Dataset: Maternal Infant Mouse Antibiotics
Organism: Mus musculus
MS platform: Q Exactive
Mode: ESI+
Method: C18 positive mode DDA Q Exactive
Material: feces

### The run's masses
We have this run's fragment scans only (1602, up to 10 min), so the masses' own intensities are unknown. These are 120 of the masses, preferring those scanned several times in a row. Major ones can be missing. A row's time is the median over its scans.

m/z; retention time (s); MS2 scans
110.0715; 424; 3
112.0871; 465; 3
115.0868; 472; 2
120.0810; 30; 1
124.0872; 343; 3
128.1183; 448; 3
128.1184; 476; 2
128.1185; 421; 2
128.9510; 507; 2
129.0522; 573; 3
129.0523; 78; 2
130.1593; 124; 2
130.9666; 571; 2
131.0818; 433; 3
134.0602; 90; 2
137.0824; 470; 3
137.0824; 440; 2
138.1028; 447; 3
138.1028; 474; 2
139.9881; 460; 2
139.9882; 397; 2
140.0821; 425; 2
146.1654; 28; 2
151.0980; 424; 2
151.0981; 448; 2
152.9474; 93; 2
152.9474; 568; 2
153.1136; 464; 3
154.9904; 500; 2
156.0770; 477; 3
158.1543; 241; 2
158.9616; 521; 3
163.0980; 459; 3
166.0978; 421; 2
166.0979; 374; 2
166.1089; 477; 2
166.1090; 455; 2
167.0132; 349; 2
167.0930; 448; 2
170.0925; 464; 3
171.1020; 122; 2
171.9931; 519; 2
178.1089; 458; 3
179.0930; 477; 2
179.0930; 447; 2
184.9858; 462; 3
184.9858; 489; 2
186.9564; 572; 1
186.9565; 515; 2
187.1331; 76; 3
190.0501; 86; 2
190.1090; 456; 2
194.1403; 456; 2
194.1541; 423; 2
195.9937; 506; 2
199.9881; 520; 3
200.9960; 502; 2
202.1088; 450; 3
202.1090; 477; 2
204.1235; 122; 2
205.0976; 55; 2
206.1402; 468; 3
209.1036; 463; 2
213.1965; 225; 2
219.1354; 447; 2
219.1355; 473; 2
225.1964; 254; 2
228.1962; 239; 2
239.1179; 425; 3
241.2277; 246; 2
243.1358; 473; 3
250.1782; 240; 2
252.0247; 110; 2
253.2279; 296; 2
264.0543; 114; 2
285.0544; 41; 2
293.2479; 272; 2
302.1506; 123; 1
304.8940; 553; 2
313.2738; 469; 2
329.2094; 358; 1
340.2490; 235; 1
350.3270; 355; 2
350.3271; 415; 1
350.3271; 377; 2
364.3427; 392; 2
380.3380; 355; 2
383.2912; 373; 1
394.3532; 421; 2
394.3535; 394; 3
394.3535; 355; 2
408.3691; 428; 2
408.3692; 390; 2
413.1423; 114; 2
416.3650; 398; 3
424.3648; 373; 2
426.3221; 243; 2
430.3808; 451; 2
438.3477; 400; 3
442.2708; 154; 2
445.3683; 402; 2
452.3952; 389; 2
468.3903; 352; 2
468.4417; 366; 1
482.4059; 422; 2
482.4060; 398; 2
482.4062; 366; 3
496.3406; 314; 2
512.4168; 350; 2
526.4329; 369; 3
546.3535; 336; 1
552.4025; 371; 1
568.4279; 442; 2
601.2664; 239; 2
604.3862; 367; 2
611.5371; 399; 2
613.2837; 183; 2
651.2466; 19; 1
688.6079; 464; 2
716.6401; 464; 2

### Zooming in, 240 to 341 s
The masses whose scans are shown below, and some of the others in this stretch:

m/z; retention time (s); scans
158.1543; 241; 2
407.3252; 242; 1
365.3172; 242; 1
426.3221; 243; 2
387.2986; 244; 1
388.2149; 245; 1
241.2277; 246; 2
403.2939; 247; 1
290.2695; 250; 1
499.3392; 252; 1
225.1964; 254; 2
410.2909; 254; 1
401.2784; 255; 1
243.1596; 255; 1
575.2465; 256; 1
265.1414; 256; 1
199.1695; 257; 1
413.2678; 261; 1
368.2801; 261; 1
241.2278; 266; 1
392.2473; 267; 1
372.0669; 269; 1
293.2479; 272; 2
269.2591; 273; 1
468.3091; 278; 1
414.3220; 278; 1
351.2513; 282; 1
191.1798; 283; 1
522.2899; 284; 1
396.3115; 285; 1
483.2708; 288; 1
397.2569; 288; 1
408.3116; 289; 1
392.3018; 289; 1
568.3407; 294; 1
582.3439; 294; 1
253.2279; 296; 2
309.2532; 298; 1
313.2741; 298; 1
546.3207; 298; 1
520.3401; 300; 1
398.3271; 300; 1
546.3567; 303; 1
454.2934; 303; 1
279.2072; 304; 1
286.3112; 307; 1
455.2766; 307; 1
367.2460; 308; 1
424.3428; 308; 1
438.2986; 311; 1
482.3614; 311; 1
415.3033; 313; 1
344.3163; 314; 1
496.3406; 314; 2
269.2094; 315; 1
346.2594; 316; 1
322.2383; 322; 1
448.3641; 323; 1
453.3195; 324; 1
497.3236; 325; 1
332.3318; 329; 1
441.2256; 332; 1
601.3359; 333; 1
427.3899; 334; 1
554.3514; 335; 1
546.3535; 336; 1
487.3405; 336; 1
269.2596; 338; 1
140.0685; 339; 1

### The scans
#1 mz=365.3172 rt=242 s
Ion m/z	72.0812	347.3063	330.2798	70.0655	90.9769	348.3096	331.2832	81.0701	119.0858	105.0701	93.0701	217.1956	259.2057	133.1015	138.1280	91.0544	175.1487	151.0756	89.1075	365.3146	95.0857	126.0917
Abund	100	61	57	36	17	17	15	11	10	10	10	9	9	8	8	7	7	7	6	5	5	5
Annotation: A weak lead: FA 18:3;O amide of putrescine, C22H40N2O2, [M+H]+.
Annotated peaks:
  365.3146: C22H41N2O2+ precursor
  347.3063: C22H39N2O+ (H2O lost)
  330.2798: C22H36NO+ (H2O + NH3 lost)
  217.1956: C16H25+
  175.1487: C13H19+
  151.0756: C9H11O2+
  138.1280: C9H16N+
  133.1015: C10H13+
  126.0917: C7H12NO+
  119.0858: C9H11+
  105.0701: C8H9+
  95.0857: C7H11+
  93.0701: C7H9+
  91.0544: C7H7+
  89.1075: C4H13N2+
  81.0701: C6H9+
  72.0812: C4H10N+
  70.0655: C4H8N+

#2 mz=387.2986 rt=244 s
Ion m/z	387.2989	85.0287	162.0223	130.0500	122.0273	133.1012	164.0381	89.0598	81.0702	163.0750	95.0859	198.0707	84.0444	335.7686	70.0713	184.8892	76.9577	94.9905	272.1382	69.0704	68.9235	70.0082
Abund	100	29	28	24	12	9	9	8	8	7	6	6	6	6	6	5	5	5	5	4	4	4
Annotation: Elutes with scan 1, and the two masses fit one molecule, C22H40N2O2, as [M+H]+ there and [M+Na]+ here. A weak lead: FA 18:3;O amide of putrescine, C22H40N2O2, [M+Na]+. Another ion of the same compound would help confirm this.
Annotated peaks:
  387.2989: C22H40N2NaO2+ precursor
  163.0750: C10H11O2+
  133.1012: C10H13+
  130.0500: C6H7N2Na+•
  95.0859: C7H11+
  85.0287: C4H5O2+
  84.0444: C4H6NO+
  81.0702: C6H9+
  69.0704: C5H9+

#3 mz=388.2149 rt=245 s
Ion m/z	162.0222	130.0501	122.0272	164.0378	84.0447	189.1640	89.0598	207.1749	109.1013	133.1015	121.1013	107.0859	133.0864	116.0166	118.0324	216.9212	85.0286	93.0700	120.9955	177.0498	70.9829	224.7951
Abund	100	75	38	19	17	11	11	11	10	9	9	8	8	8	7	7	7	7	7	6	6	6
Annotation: Tentative composition C19H34NO5S+. Another ion of the same compound would help confirm this.
Annotated peaks:
  207.1749: C14H23O+
  189.1640: C14H21+
  164.0378: C5H10NO3S+
  162.0222: C5H8NO3S+
  133.1015: C10H13+
  130.0501: C5H8NO3+
  122.0272: C3H8NO2S+
  121.1013: C9H13+
  120.9955: C3H5O3S+
  118.0324: C4H8NOS+
  116.0166: C4H6NOS+
  109.1013: C8H13+
  107.0859: C8H11+
  93.0700: C7H9+
  85.0286: C4H5O2+
  84.0447: C4H6NO+

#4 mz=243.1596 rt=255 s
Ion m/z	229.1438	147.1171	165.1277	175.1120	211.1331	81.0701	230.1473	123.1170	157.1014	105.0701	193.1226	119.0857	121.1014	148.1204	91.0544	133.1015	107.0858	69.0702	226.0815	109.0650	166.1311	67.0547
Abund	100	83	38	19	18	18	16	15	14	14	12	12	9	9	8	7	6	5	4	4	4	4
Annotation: A weak lead: FA 12:2;O2 methyl ester, C13H22O4, [M+H]+.
Annotated peaks:
  229.1438: C12H21O4+ (CH2 lost)
  211.1331: C12H19O3+ (CH4O lost)
  193.1226: C12H17O2+
  175.1120: C12H15O+
  165.1277: C11H17O+ (C2H6O3 lost)
  157.1014: C12H13+
  147.1171: C11H15+
  133.1015: C10H13+
  123.1170: C9H15+
  121.1014: C9H13+
  119.0857: C9H11+
  109.0650: C7H9O+
  107.0858: C8H11+
  105.0701: C8H9+
  91.0544: C7H7+
  81.0701: C6H9+
  69.0702: C5H9+

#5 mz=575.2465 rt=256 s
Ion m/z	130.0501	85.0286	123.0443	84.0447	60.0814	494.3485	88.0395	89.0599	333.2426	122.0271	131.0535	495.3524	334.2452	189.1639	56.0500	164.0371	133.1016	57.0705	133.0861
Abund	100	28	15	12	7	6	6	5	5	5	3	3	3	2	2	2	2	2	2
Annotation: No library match. Formula candidates: C25H39N2O13+, score 0.09. Fragments with one fitting formula: 130.0501 C5H8NO3+, 123.0443 C7H7O2+, 89.0599 C4H9O2+, 88.0395 C3H6NO2+, 85.0286 C4H5O2+, 84.0447 C4H6NO+, 60.0814 C3H10N+. Often a marker: 85.0286 (the acylcarnitine marker); isomers are possible.

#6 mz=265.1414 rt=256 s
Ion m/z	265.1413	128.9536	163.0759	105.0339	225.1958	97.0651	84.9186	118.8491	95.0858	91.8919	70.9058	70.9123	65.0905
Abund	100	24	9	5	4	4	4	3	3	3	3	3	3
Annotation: Elutes with scan 4, and the two masses fit one molecule, C13H22O4, as [M+H]+ there and [M+Na]+ here. That would make the ion C13H22NaO4+.

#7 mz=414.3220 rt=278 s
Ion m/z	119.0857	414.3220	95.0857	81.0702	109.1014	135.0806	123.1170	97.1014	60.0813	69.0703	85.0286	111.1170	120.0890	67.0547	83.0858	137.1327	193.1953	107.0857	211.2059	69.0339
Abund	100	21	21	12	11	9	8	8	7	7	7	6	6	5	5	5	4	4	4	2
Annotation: The ion is C23H44NO5+.
Annotated peaks:
  414.3220: C23H44NO5+ precursor
  193.1953: C14H25+
  137.1327: C10H17+
  135.0806: C9H11O+
  123.1170: C9H15+
  119.0857: C9H11+
  111.1170: C8H15+
  109.1014: C8H13+
  97.1014: C7H13+
  95.0857: C7H11+
  85.0286: C4H5O2+
  83.0858: C6H11+
  81.0702: C6H9+
  69.0703: C5H9+
  67.0547: C5H7+
  60.0813: C3H10N+

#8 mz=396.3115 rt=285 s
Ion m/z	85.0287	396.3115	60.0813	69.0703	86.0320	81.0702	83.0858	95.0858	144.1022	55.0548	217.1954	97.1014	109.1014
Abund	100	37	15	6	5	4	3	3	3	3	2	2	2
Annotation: [M+H]+ of CAR 16:2, C23H41NO4 (rule-based lipid annotation). The chain is known only by its carbons and double bonds.
Annotated peaks:
  396.3115: C23H42NO4+ precursor
  85.0287: C4H5O2+
  69.0703: C5H9+
  60.0813: C3H10N+

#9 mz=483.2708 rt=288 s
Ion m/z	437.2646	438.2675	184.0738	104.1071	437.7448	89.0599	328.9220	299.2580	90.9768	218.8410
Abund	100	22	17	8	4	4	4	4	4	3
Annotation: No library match. Formula candidates: C24H39N2O8+, score 0.86. The first would be C24H38N2O8 as [M+H]+. If C24H39N2O8+: assigned product ions: 437.2646 C23H37N2O6+, 104.1071 C5H14NO+. Neutral losses: CH2O2 to 437.2646.

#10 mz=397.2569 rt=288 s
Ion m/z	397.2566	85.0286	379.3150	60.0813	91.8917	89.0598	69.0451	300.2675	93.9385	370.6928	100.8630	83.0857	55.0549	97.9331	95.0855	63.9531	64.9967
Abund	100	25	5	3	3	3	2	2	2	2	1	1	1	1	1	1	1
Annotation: Ion C20H38NaO6+, likely [M+Na]+ of C20H38O6; structure open. Another ion of the same compound would help confirm this.
Annotated peaks:
  397.2566: C20H38NaO6+ precursor
  95.0855: C7H11+
  89.0598: C4H9O2+
  85.0286: C4H5O2+
  83.0857: C6H11+
  55.0549: C4H7+

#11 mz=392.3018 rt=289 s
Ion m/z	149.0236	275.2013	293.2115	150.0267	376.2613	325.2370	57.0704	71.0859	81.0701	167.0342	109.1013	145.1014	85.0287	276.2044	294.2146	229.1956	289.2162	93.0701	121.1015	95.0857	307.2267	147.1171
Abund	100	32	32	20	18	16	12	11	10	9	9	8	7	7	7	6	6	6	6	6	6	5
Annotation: Comes out with scan 10, and the two masses fit one molecule, C20H38O6, as [M+Na]+ there and [M+NH4]+ here. That would make the ion C20H42NO6+.

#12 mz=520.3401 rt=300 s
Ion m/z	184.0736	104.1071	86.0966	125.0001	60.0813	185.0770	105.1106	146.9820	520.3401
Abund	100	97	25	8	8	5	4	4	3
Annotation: The ion is C26H51NO7P+. Class: Glycerophospholipids.
Annotated peaks:
  520.3401: C26H51NO7P+ precursor
  184.0736: C5H15NO4P+
  125.0001: C2H6O4P+
  104.1071: C5H14NO+
  86.0966: C5H12N+
  60.0813: C3H10N+

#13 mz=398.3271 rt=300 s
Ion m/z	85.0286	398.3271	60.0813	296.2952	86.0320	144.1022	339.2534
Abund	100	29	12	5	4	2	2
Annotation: The ion is C23H44NO4+.
Annotated peaks:
  398.3271: C23H44NO4+ precursor
  296.2952: C19H38NO+
  85.0286: C4H5O2+
  60.0813: C3H10N+

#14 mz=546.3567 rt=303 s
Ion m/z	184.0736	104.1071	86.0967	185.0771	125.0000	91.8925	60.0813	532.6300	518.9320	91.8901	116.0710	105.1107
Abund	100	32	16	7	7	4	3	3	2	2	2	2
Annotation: Lipid: LPC 20:3 (C28H52NO7P, [M+H]+).
Annotated peaks:
  184.0736: C5H15NO4P+
  125.0000: C2H6O4P+
  104.1071: C5H14NO+
  86.0967: C5H12N+

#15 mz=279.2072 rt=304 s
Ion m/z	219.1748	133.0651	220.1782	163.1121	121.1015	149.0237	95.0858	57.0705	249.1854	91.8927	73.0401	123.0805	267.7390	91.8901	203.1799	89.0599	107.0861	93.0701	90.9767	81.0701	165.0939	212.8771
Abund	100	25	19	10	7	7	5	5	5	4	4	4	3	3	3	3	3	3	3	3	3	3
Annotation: Ion C16H27N2O2+, likely [M+H]+ of C16H26N2O2; structure open. Class: Benzene and substituted derivatives.
Annotated peaks:
  219.1748: C15H23O+ (CH4N2O lost)
  163.1121: C11H15O+
  133.0651: C9H9O+
  121.1015: C9H13+
  95.0858: C7H11+
  73.0401: C2H5N2O+
  57.0705: C4H9+
Ranked candidates for C16H26N2O2 [M+H]+:
  (3,5-ditert-butyl-4-hydroxyphenyl)methylurea, CC(C)(C)c1cc(CNC(N)=O)cc(C(C)(C)C)c1O: 0.33
  CN(Cc1cc(C(C)(C)C)c(O)c(C(C)(C)C)c1)N=O (in silico): 0.05
  other: 0.62

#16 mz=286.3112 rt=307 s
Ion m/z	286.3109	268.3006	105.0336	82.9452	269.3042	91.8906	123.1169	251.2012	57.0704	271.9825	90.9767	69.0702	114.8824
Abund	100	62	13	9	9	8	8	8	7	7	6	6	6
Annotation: Ion C18H40NO+, likely [M+H]+ of C18H39NO; structure open.
Annotated peaks:
  286.3109: C18H40NO+ precursor
  268.3006: C18H38N+ (H2O lost)
  123.1169: C9H15+
  69.0702: C5H9+
  57.0704: C4H9+

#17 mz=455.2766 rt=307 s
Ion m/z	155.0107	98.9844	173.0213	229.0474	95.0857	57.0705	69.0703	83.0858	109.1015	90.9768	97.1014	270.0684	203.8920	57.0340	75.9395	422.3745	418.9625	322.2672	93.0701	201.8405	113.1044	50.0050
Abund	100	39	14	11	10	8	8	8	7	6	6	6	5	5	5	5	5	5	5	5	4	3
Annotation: Ion C21H44O8P+, likely [M+H]+ of C21H43O8P; structure open.
Annotated peaks:
  229.0474: C6H14O7P+
  173.0213: C3H10O6P+
  155.0107: C3H8O5P+
  109.1015: C8H13+
  98.9844: H4O4P+
  97.1014: C7H13+
  95.0857: C7H11+
  93.0701: C7H9+
  83.0858: C6H11+
  69.0703: C5H9+
  57.0705: C4H9+
  57.0340: C3H5O+

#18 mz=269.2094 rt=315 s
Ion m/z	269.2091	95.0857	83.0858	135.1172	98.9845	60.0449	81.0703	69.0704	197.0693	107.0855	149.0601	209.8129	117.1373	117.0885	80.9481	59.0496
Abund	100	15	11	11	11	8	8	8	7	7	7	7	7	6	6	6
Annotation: Ion C14H30NaO3+, likely [M+Na]+ of C14H30O3; structure open. Class: Organooxygen compounds. Another ion of the same compound would help confirm this.
Annotated peaks:
  269.2091: C14H30NaO3+ precursor
  135.1172: C10H15+
  107.0855: C8H11+
  95.0857: C7H11+
  83.0858: C6H11+
  81.0703: C6H9+
  69.0704: C5H9+
  59.0496: C3H7O+

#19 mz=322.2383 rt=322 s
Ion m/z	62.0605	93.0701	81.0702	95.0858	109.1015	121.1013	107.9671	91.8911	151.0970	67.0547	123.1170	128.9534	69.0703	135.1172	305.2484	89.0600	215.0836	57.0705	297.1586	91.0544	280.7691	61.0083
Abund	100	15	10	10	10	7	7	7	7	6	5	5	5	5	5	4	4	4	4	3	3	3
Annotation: The ion is C19H32NO3+.
Annotated peaks:
  135.1172: C10H15+
  123.1170: C9H15+
  121.1013: C9H13+
  109.1015: C8H13+
  95.0858: C7H11+
  93.0701: C7H9+
  81.0702: C6H9+
  69.0703: C5H9+
  67.0547: C5H7+
  62.0605: C2H8NO+
  57.0705: C4H9+

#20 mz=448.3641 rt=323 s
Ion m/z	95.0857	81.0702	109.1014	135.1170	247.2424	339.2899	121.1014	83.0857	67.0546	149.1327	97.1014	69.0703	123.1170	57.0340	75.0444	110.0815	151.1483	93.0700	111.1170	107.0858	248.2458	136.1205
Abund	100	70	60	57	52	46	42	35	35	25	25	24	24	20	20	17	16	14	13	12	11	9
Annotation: [M+NH4]+ of C24H46O6; a weak lead is Diglyceryl monooleate, CCCCCCCCC=CCCCCCCCC(=O)OCC(O)COCC(O)CO or something close to it. Class: Glycerolipids.
Annotated peaks:
  339.2899: C21H39O3+
  151.1483: C11H19+
  149.1327: C11H17+
  135.1170: C10H15+
  123.1170: C9H15+
  121.1014: C9H13+
  111.1170: C8H15+
  109.1014: C8H13+
  107.0858: C8H11+
  97.1014: C7H13+
  95.0857: C7H11+
  93.0700: C7H9+
  83.0857: C6H11+
  81.0702: C6H9+
  75.0444: C3H7O2+
  69.0703: C5H9+
  67.0546: C5H7+
  57.0340: C3H5O+
Ranked candidates for C24H46O6 [M+NH4]+:
  Diglyceryl monooleate, CCCCCCCCC=CCCCCCCCC(=O)OCC(O)COCC(O)CO: 0.28
  [2-(2,3-dihydroxypropoxy)-3-hydroxypropyl] octadec-9-enoate, CCCCCCCCC=CCCCCCCCC(=O)OCC(CO)OCC(O)CO: 0.09
  CCCCCCCCC=CCCCCCCCC(=O)OC(CO)COCC(O)CO: 0.06
  other: 0.57

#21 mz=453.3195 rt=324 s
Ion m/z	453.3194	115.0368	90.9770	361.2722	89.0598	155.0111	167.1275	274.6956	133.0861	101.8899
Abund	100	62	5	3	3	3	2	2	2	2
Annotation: Appears at about the same time as scan 20, and together they fit one molecule, C24H46O6, as [M+NH4]+ there and [M+Na]+ here. That would make the ion C24H46NaO6+.
Annotated peaks:
  453.3194: C24H46NaO6+ precursor
  361.2722: C21H38NaO3+ (C3H8O3 lost)
  115.0368: C3H8NaO3+

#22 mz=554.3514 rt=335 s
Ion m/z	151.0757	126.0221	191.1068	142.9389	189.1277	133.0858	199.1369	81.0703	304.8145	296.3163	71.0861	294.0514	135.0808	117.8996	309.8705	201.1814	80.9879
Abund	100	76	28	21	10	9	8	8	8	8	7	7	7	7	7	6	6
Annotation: Ion C30H52NO6S+, likely [M+H]+ of C30H51NO6S; structure open. Class: Prenol lipids. A better scan would help confirm this.
Annotated peaks:
  191.1068: C12H15O2+
  189.1277: C13H17O+
  151.0757: C9H11O2+
  135.0808: C9H11O+
  126.0221: C2H8NO3S+
  81.0703: C6H9+
  71.0861: C5H11+
Ranked candidates for C30H51NO6S [M+H]+:
  Cc1c(O)cc2c(c1C)OC(C)(CCCC(C)CCCC(C)CCCC(C)C(=O)NCCS(=O)(=O)O)CC2 (in silico): 0.18
  other: 0.82

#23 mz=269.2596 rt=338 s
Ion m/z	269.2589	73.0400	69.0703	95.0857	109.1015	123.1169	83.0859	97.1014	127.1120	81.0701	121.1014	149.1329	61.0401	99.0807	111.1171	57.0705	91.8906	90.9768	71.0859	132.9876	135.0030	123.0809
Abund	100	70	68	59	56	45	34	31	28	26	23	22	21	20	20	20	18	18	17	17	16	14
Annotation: Ion C16H33N2O+, likely [M+H]+ of C16H32N2O; structure open.
Annotated peaks:
  269.2589: C16H33N2O+ precursor
  127.1120: C8H15O+
  123.1169: C9H15+
  123.0809: C8H11O+
  121.1014: C9H13+
  111.1171: C8H15+
  109.1015: C8H13+
  99.0807: C6H11O+
  97.1014: C7H13+
  95.0857: C7H11+
  83.0859: C6H11+
  81.0701: C6H9+
  73.0400: C2H5N2O+
  71.0859: C5H11+
  69.0703: C5H9+
  57.0705: C4H9+

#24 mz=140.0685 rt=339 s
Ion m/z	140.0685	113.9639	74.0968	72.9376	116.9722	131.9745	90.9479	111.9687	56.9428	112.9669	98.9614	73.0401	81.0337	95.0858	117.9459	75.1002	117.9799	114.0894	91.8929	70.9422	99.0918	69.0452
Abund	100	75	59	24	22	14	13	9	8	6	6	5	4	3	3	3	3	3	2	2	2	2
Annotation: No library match. No confident formula. Fragments with one fitting formula: 73.0401 C2H5N2O+.

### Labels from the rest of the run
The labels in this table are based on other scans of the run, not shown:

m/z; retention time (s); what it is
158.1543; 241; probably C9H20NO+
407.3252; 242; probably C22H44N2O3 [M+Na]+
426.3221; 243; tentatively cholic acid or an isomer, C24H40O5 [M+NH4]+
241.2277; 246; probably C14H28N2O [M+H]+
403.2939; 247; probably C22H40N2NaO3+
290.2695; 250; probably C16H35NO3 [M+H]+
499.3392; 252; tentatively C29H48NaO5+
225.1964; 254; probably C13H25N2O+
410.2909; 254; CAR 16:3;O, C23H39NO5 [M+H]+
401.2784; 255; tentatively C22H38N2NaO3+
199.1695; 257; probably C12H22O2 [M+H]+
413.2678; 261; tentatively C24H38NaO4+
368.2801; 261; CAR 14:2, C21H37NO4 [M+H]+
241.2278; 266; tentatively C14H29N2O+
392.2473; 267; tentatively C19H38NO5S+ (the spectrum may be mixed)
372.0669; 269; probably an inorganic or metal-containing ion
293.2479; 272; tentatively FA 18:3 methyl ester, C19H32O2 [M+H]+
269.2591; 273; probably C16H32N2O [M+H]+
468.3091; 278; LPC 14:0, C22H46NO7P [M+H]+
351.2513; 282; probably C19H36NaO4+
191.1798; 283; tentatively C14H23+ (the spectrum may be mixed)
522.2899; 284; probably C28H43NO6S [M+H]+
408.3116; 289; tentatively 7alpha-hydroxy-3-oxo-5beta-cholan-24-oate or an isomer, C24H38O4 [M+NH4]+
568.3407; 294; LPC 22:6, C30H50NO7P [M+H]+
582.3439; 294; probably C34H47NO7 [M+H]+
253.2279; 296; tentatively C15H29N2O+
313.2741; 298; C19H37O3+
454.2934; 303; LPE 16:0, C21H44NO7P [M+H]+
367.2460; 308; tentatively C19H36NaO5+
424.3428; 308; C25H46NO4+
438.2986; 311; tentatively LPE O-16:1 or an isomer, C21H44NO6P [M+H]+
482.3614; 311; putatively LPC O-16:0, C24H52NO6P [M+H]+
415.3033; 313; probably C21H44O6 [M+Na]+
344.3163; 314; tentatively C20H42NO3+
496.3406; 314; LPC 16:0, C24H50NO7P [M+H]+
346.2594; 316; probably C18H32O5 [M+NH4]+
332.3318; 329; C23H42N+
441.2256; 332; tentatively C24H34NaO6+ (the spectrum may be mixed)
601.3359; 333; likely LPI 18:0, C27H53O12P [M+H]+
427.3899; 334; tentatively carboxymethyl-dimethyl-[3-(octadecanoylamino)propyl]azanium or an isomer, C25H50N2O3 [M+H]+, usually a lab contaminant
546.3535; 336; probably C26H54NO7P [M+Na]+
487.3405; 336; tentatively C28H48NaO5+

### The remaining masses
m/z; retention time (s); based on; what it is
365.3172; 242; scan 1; tentatively FA 18:3;O amide of putrescine, C22H40N2O2 [M+H]+
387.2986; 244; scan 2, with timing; probably [M+Na]+ of the molecule that gives 365.3172 (tentatively FA 18:3;O amide of putrescine)
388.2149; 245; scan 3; tentatively C19H34NO5S+
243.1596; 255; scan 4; tentatively FA 12:2;O2 methyl ester, C13H22O4 [M+H]+
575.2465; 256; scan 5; unknown
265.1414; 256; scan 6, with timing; probably [M+Na]+ of the molecule that gives 243.1596 (tentatively FA 12:2;O2 methyl ester)
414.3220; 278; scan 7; C23H44NO5+
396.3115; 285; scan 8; CAR 16:2, C23H41NO4 [M+H]+
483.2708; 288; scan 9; unknown
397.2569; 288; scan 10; probably C20H38O6 [M+Na]+
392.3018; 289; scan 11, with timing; probably [M+NH4]+ of the molecule that gives 397.2569 (C20H38O6)
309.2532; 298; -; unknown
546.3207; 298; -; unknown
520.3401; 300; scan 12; C26H51NO7P+
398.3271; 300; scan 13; C23H44NO4+
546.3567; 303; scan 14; LPC 20:3, C28H52NO7P [M+H]+
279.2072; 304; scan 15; probably C16H26N2O2 [M+H]+
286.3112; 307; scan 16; probably C18H39NO [M+H]+
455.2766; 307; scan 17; probably C21H43O8P [M+H]+
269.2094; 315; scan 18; probably C14H30O3 [M+Na]+
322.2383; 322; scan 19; C19H32NO3+
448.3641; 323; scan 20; tentatively Diglyceryl monooleate or an isomer, C24H46O6 [M+NH4]+
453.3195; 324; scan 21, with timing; probably [M+Na]+ of the molecule that gives 448.3641 (tentatively Diglyceryl monooleate or an isomer)
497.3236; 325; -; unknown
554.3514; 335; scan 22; probably C30H51NO6S [M+H]+
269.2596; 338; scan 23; probably C16H32N2O [M+H]+
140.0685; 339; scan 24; unknown

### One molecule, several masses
- At 242 s, 2 masses probably come from one molecule, tentatively FA 18:3;O amide of putrescine (C22H40N2O2): 365.3172 [M+H]+ and 387.2986 [M+Na]+.
- At 255 s, 2 masses probably come from one molecule, tentatively FA 12:2;O2 methyl ester (C13H22O4): 243.1596 [M+H]+ and 265.1414 [M+Na]+.
- At 288 s, 2 masses probably come from one molecule, C20H38O6: 397.2569 [M+Na]+ and 392.3018 [M+NH4]+.
- At 323 s, 2 masses probably come from one molecule, tentatively Diglyceryl monooleate or an isomer (C24H46O6): 448.3641 [M+NH4]+ and 453.3195 [M+Na]+.